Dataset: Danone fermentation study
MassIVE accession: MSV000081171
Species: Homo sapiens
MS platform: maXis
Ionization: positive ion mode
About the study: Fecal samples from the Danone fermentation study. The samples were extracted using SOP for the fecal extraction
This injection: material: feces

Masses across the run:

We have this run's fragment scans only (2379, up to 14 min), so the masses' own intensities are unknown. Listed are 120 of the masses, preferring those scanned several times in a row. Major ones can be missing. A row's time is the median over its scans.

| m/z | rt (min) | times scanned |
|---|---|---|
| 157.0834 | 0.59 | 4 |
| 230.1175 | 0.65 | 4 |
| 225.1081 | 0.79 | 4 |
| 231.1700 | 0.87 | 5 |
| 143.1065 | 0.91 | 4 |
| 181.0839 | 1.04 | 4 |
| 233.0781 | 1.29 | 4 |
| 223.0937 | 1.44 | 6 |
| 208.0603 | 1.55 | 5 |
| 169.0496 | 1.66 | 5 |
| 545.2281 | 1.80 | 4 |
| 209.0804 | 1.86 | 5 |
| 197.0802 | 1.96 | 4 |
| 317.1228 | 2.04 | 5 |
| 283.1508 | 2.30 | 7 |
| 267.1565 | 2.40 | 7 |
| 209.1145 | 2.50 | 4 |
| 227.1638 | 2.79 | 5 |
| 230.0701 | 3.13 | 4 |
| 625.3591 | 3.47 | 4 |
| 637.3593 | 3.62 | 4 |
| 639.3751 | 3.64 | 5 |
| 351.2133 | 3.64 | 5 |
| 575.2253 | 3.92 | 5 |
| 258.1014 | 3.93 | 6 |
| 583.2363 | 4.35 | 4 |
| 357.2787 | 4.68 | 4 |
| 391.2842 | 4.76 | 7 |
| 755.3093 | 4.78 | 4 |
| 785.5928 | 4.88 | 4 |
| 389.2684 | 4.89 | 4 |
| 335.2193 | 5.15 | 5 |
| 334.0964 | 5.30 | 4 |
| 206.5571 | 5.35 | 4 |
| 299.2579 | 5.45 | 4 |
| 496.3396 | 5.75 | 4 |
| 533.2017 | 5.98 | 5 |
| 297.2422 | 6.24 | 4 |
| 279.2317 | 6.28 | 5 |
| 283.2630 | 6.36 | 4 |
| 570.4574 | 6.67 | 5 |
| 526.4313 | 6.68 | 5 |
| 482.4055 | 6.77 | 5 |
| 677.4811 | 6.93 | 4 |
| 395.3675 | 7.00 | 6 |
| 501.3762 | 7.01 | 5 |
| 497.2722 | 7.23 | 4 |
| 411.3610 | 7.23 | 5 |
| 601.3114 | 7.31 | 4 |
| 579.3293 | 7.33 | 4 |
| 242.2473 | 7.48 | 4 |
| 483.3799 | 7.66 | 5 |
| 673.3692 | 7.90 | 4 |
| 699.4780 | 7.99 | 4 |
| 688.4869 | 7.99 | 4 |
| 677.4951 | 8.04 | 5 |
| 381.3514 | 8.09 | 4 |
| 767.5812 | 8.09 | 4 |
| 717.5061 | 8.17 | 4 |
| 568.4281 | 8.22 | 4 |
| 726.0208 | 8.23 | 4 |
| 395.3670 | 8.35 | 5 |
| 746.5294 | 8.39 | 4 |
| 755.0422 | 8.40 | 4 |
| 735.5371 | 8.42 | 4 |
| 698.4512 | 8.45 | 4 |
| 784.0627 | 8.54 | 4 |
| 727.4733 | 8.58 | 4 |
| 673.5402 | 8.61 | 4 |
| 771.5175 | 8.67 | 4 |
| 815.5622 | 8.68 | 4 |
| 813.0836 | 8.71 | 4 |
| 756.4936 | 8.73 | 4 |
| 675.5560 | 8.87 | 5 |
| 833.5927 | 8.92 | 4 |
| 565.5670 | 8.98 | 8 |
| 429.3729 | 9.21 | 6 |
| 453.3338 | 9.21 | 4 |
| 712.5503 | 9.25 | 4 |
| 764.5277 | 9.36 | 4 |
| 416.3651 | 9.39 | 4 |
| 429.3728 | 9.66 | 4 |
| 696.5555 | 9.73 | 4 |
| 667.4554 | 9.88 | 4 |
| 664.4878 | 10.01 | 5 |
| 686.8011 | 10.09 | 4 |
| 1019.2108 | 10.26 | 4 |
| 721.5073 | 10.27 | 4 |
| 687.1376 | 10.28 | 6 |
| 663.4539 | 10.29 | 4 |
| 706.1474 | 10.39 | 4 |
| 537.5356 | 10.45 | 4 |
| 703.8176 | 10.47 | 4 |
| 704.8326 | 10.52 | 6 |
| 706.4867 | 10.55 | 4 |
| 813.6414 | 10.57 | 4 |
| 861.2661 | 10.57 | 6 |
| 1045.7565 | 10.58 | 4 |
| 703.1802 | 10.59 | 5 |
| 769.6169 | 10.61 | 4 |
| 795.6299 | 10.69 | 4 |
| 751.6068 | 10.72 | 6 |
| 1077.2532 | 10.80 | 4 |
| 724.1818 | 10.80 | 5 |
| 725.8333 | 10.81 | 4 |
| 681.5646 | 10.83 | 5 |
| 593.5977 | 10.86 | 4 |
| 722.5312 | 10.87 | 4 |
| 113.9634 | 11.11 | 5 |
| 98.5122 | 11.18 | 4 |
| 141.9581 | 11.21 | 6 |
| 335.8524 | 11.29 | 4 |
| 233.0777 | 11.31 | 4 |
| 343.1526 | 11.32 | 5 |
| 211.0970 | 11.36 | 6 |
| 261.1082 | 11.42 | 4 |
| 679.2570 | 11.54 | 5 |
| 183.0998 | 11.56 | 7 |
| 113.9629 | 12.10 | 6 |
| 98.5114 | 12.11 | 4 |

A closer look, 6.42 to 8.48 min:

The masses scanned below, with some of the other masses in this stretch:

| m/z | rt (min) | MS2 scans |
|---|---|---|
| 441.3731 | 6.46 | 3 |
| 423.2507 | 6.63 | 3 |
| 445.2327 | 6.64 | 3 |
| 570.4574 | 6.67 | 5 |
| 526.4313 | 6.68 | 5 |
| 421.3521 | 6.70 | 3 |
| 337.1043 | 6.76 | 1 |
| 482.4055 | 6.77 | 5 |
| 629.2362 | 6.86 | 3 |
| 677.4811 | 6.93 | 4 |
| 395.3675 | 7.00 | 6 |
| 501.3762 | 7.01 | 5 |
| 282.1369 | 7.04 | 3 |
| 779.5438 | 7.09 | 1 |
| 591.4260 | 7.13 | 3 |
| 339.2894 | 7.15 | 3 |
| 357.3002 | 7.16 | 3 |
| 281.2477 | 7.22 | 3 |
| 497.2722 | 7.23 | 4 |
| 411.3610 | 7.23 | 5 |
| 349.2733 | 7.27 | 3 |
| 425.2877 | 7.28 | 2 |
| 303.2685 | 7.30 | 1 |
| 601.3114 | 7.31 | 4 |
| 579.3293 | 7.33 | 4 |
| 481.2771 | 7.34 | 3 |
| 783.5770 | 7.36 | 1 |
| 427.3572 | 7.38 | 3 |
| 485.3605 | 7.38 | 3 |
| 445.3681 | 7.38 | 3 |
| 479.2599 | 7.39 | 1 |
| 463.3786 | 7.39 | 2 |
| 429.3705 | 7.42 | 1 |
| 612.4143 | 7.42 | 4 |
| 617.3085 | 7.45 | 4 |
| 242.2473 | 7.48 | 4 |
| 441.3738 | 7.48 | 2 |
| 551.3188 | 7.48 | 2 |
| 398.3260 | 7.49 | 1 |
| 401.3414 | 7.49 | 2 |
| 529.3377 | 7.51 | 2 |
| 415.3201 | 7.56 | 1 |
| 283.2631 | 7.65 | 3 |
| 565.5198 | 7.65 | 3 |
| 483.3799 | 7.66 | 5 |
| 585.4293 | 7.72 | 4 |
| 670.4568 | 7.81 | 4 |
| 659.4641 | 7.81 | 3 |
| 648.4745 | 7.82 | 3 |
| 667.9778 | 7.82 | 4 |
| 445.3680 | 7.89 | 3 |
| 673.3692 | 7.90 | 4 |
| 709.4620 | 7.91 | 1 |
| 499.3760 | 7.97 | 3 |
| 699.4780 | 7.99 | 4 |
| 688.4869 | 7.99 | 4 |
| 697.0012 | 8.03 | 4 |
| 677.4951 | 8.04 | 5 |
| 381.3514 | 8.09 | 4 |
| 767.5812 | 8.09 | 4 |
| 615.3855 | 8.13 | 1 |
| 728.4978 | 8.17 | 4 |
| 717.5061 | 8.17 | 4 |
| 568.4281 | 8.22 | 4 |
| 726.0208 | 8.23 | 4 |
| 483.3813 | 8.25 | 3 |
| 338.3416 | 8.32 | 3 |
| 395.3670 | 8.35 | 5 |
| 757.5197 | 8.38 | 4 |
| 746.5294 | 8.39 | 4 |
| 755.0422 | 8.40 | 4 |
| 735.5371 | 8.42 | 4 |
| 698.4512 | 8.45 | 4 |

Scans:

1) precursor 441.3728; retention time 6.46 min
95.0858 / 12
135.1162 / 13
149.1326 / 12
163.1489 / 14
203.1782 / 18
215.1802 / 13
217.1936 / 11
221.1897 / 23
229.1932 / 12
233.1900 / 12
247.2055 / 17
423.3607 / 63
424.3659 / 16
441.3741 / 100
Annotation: Assigned ions: 423.3607 C30H47O+, 221.1897 C15H25O+. [M+H]+ of C30H48O2; a weak lead is Soyaspongenol C, CC1(C)C=CC2(C)CCC3(C)C(=CCC4C5(C)CCC(O)C(C)(CO)C5CCC43C)C2C1 or something close to it. Likely class: Prenol lipids.
Structure candidates for C30H48O2 [M+H]+, most likely first:
  Soyaspongenol C, CC1(C)C=CC2(C)CCC3(C)C(=CCC4C5(C)CCC(O)C(C)(CO)C5CCC43C)C2C1 0.27
  CC1(C)CCC23CCC4(C)C(CCC5C6(C)CC(=O)CC(C)(C)C6CCC54C)C2C1OC3 0.11
  allobetulone, CC1(C)CCC23CCC4(C)C(CCC5C6(C)CCC(=O)C(C)(C)C6CCC54C)C2C1OC3 0.08
  other 0.54

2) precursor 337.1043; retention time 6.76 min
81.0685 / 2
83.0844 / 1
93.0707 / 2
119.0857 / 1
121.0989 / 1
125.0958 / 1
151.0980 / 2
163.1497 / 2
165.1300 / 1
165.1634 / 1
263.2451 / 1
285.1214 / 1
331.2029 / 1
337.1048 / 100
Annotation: Tentative composition C18H18NaO5+. This scan alone may not settle the call.

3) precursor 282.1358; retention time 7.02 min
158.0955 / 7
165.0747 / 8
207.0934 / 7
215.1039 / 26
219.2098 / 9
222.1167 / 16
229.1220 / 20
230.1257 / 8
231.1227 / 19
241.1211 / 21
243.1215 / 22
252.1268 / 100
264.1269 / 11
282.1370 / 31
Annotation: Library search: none. Ranked ion formulas (unconfirmed): C14H21ClN3O+, score 0.11. Fragments with one fitting formula: 158.0955 C11H12N+.

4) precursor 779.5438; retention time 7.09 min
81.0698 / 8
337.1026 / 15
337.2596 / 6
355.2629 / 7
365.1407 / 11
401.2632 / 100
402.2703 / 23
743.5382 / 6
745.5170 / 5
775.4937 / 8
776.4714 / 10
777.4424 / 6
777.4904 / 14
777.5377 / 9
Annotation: Composition C46H76NaO8+; not identified further. This scan alone may not settle the call.

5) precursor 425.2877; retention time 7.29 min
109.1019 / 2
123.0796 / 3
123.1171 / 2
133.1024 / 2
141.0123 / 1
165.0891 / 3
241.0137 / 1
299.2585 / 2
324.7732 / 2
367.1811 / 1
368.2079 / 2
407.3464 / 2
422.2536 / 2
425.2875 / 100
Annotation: Tentative composition C22H42NaO6+. This scan alone may not settle the call.

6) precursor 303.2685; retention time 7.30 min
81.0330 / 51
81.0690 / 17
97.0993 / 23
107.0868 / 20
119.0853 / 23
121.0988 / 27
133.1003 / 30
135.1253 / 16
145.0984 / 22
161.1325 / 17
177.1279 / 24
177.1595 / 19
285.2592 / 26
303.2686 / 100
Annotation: Peaks explained: 177.1279 C12H17O+, 161.1325 C12H17+, 133.1003 C10H13+, 119.0853 C9H11+, 81.0690 C6H9+, 81.0330 C5H5O+. Composition C21H35O+; not identified further.

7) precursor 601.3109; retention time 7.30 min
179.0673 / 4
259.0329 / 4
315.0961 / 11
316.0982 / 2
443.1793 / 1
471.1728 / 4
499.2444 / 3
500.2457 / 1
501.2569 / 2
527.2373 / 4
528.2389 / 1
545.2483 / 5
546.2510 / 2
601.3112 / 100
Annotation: Assigned ions: 545.2483 C24H43NaO10P+, 315.0961 C12H21NaO6P+, 259.0329 C8H13NaO6P+. C28H51NaO10P+; most likely C28H51O10P as [M+Na]+. No structure assigned.

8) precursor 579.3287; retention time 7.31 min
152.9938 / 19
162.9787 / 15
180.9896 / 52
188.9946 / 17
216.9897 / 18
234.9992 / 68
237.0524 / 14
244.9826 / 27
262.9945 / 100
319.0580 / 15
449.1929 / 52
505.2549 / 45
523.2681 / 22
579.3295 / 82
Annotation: Elutes with scan 7, and the two masses fit one molecule, C28H51O10P, as [M+Na]+ there and [M+H]+ here. So this ion is probably C28H52O10P+.

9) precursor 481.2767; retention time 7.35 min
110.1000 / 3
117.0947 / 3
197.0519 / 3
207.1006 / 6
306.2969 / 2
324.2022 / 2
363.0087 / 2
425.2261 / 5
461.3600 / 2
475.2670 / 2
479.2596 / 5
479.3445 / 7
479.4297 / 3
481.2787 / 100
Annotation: Tentative composition C24H42NaO8+. Another ion of the same compound would help confirm this.

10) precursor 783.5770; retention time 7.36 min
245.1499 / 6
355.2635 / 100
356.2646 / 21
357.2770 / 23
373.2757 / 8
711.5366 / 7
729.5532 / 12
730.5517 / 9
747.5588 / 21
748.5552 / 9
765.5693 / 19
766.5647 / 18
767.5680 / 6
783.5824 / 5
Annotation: Tentative composition C48H79O8+. This scan alone may not settle the call.

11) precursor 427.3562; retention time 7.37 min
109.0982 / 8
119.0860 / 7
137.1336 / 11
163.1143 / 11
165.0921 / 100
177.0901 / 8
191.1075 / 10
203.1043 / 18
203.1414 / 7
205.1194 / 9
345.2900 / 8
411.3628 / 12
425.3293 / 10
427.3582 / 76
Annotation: Assigned ions: 177.0901 C11H13O2+, 119.0860 C9H11+. C29H47O2+; most likely C29H46O2 as [M+H]+. No structure assigned.

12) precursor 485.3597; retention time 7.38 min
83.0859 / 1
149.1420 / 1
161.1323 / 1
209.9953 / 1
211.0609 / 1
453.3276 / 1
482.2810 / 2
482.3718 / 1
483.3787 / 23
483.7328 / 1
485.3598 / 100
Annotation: Composition C29H50NaO4+; not identified further. Another ion of the same compound would help confirm this.

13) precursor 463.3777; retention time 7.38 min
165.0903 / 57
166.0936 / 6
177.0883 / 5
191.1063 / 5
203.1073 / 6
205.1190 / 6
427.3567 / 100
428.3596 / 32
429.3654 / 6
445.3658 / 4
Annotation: Assigned product ions: 445.3658 C29H49O3+, 427.3567 C29H47O2+, 203.1073 C13H15O2+, 191.1063 C12H15O2+, 165.0903 C10H13O2+. [M+H]+ of C29H50O4; a weak lead is Cc1c(C)c2c(c(C)c1O)CCC(C)(CCCC(C)CCCC(C)(O)CCCC(C)(C)O)O2 or something close to it. Likely class: Prenol lipids.
Structure candidates for C29H50O4 [M+H]+, most likely first:
  Cc1c(C)c2c(c(C)c1O)CCC(C)(CCCC(C)CCCC(C)(O)CCCC(C)(C)O)O2 0.37
  CC1=C(C)C(=O)C(CCC(C)(O)CCCC(C)CCCC(C)CCCC(C)(C)O)=C(C)C1=O 0.10
  Cc1c(C)c2c(c(C)c1O)CCC(C)(CCCC(C)CC(O)CC(C)CCCC(C)(C)O)O2 0.09
  Cc1c(C)c2c(c(C)c1O)CC(O)C(C)(CCCC(C)CCCC(C)CCCC(C)CO)O2 (in silico) 0.04
  other 0.40

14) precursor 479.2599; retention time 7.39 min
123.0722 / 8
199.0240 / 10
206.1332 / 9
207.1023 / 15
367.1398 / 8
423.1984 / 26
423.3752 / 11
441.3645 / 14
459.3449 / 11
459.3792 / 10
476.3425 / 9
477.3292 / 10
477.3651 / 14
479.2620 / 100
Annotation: Tentative composition C24H40NaO8+. This scan alone may not settle the call.

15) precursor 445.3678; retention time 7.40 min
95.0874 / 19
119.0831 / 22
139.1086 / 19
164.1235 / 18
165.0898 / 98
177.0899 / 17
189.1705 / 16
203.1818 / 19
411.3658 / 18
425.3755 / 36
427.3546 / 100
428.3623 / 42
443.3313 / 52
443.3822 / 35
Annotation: Peaks explained: 177.0899 C11H13O2+, 165.0898 C10H13O2+. Composition C29H49O3+; not identified further.

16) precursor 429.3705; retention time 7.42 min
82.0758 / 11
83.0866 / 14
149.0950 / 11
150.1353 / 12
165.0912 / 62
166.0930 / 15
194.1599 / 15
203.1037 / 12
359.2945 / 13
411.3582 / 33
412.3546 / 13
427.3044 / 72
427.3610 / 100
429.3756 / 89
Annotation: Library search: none. No confident formula. Fragments with one fitting formula: 165.0912 C10H13O2+.

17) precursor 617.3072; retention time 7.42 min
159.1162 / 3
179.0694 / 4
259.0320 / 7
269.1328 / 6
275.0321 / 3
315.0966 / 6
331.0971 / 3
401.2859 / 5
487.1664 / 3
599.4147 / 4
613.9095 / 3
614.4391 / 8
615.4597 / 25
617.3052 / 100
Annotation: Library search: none. No confident formula. Fragments with one fitting formula: 159.1162 C12H15+.

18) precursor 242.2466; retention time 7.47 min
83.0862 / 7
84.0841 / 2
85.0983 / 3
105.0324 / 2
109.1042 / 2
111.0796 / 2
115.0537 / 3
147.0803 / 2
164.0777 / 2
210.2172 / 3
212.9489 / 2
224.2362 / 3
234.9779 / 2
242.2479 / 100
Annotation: Composition C15H32NO+; not identified further. This scan alone may not settle the call.

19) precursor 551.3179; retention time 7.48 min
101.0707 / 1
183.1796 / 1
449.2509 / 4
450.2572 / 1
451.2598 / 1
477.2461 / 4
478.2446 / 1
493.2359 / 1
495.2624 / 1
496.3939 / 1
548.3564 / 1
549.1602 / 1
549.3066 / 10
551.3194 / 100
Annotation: Tentative composition C28H48NaO9+. Another ion of the same compound would help confirm this.

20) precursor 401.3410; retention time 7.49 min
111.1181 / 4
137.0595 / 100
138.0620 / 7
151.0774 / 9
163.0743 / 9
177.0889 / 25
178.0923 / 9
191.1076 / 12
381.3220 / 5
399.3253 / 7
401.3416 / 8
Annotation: Tentative composition C27H45O2+. This scan alone may not settle the call.

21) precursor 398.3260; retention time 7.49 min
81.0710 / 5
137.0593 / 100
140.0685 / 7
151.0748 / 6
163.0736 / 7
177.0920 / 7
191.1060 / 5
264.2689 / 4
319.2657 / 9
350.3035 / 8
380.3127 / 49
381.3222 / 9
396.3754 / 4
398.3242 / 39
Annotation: Composition C23H44NO4+; not identified further. This scan alone may not settle the call.

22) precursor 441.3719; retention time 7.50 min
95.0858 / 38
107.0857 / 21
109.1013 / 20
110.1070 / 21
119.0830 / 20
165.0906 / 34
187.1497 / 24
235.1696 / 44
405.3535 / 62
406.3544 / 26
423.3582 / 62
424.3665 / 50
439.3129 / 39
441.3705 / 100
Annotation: Assigned product ions: 235.1696 C15H23O2+, 95.0858 C7H11+. C30H49O2+; most likely C30H48O2 as [M+H]+. No structure assigned.

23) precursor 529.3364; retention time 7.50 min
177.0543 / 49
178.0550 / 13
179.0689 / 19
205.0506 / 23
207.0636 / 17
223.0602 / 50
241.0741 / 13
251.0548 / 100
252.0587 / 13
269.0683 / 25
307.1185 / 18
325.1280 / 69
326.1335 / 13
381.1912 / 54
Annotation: Fragments: 251.0548 C12H11O6+, 223.0602 C11H11O5+, 177.0543 C10H9O3+. Tentative composition C28H49O9+.

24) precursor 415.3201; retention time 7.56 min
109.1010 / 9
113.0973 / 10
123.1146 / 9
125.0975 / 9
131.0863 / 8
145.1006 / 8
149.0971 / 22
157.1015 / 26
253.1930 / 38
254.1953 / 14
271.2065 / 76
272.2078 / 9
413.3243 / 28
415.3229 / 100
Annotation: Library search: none. No confident formula. Fragments with one fitting formula: 157.1015 C12H13+, 145.1006 C11H13+, 109.1010 C8H13+.

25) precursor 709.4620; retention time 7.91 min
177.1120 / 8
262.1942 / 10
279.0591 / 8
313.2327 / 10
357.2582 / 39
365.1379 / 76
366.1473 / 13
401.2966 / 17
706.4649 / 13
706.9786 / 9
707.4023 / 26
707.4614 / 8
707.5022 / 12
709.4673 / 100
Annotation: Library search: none. No confident formula.

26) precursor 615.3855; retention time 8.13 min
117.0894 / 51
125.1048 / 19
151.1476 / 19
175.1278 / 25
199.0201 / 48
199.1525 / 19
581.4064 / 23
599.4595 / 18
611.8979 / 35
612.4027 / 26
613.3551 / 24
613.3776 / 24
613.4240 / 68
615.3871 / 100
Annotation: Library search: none. No confident formula. Fragments with one fitting formula: 151.1476 C11H19+.

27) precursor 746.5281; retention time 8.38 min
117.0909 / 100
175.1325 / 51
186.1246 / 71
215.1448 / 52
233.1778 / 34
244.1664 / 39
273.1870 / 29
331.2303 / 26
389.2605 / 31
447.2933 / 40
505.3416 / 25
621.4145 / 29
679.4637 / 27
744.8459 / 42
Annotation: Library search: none. No confident formula. Fragments with one fitting formula: 117.0909 C6H13O2+.

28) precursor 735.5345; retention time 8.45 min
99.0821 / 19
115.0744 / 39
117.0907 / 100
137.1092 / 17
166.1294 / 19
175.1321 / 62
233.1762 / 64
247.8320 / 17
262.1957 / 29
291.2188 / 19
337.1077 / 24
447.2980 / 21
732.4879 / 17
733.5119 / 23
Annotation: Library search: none. No confident formula. Fragments with one fitting formula: 117.0907 C6H13O2+.

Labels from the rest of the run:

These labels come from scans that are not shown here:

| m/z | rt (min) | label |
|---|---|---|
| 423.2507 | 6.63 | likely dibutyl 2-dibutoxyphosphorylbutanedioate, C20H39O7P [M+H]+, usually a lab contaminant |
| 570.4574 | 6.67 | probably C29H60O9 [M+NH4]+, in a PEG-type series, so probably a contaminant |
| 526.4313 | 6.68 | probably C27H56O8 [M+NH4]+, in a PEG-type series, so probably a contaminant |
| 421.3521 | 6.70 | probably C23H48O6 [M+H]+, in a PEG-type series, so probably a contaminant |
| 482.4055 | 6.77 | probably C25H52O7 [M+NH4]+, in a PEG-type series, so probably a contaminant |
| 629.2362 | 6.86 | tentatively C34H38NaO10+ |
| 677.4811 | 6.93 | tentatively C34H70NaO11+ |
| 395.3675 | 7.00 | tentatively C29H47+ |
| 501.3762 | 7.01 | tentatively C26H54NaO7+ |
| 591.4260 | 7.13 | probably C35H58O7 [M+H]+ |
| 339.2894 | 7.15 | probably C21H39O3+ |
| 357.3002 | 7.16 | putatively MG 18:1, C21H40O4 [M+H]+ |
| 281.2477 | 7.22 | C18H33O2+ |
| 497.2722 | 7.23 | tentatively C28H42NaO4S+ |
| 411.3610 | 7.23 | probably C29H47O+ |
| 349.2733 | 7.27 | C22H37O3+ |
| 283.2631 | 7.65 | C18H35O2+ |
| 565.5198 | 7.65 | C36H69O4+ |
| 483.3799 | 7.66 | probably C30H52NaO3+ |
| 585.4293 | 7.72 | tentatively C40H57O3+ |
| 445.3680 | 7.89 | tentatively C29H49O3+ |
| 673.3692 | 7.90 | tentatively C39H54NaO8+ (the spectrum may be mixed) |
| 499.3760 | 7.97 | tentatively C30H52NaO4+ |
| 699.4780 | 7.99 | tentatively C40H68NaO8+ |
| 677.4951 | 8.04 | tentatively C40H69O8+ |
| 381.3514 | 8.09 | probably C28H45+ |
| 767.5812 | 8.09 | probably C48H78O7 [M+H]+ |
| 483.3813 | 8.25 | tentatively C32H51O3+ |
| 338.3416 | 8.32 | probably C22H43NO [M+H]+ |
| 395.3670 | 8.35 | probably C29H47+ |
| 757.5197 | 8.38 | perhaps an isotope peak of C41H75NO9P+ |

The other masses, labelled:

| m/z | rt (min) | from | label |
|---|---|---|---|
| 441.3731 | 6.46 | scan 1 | tentatively Soyaspongenol C or an isomer, C30H48O2 [M+H]+ |
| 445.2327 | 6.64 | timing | probably [M+Na]+ of the molecule that gives 423.2507 (likely dibutyl 2-dibutoxyphosphorylbutanedioate), usually a lab contaminant |
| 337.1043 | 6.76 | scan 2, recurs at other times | tentatively C18H18NaO5+ (perhaps background, or a peak's tail) |
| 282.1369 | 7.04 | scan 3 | unlabelled |
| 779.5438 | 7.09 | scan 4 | probably C46H76NaO8+ |
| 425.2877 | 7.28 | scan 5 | tentatively C22H42NaO6+ |
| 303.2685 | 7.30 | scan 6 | probably C21H35O+ |
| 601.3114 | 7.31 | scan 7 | probably C28H51O10P [M+Na]+ |
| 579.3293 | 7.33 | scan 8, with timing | probably [M+H]+ of the molecule that gives 601.3114 (C28H51O10P) |
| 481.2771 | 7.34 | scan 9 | tentatively C24H42NaO8+ |
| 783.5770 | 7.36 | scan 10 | tentatively C48H79O8+ |
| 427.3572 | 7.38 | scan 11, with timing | probably [M+H-2H2O]+ of the molecule that gives 463.3786 (C29H50O4) |
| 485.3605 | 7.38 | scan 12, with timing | probably [M+Na]+ of the molecule that gives 463.3786 (C29H50O4) |
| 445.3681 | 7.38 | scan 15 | probably C29H49O3+ |
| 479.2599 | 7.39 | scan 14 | tentatively C24H40NaO8+ |
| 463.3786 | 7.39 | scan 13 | tentatively Cc1c(C)c2c(c(C)c1O)CCC(C)(CCCC(C)CCCC(C)(O)CCCC(C)(C)O)O2 or an isomer, C29H50O4 [M+H]+ |
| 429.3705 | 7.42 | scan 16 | unlabelled |
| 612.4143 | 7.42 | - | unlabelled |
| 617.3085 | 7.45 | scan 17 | unlabelled |
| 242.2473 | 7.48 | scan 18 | probably C15H32NO+ |
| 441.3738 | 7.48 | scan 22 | probably C30H48O2 [M+H]+ |
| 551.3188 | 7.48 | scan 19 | tentatively C28H48NaO9+ |
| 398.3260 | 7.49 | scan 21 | probably C23H44NO4+ |
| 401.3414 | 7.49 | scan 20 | tentatively C27H45O2+ |
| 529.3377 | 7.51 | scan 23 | tentatively C28H49O9+ |
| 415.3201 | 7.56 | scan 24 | unlabelled |
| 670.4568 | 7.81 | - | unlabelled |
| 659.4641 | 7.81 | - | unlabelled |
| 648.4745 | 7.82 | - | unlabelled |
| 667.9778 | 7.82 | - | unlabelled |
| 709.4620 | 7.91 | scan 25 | unlabelled |
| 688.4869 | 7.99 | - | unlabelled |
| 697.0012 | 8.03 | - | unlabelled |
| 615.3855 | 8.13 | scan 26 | unlabelled |
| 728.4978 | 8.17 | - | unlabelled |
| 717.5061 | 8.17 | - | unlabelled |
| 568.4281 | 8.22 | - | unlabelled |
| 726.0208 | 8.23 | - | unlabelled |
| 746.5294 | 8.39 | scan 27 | unlabelled |
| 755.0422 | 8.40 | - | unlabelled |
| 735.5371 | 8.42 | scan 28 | unlabelled |
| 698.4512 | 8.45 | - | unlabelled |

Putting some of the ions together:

- At 6.63 min, 2 masses probably come from one molecule, likely dibutyl 2-dibutoxyphosphorylbutanedioate (C20H39O7P), usually a lab contaminant: 423.2507 [M+H]+ and 445.2327 [M+Na]+.
- At 7.31 min, 2 masses probably come from one molecule, C28H51O10P: 601.3114 [M+Na]+ and 579.3293 [M+H]+.
- At 7.39 min, 3 masses probably come from one molecule, tentatively Cc1c(C)c2c(c(C)c1O)CCC(C)(CCCC(C)CCCC(C)(O)CCCC(C)(C)O)O2 or an isomer (C29H50O4): 463.3786 [M+H]+, 485.3605 [M+Na]+ and 427.3572 [M+H-2H2O]+.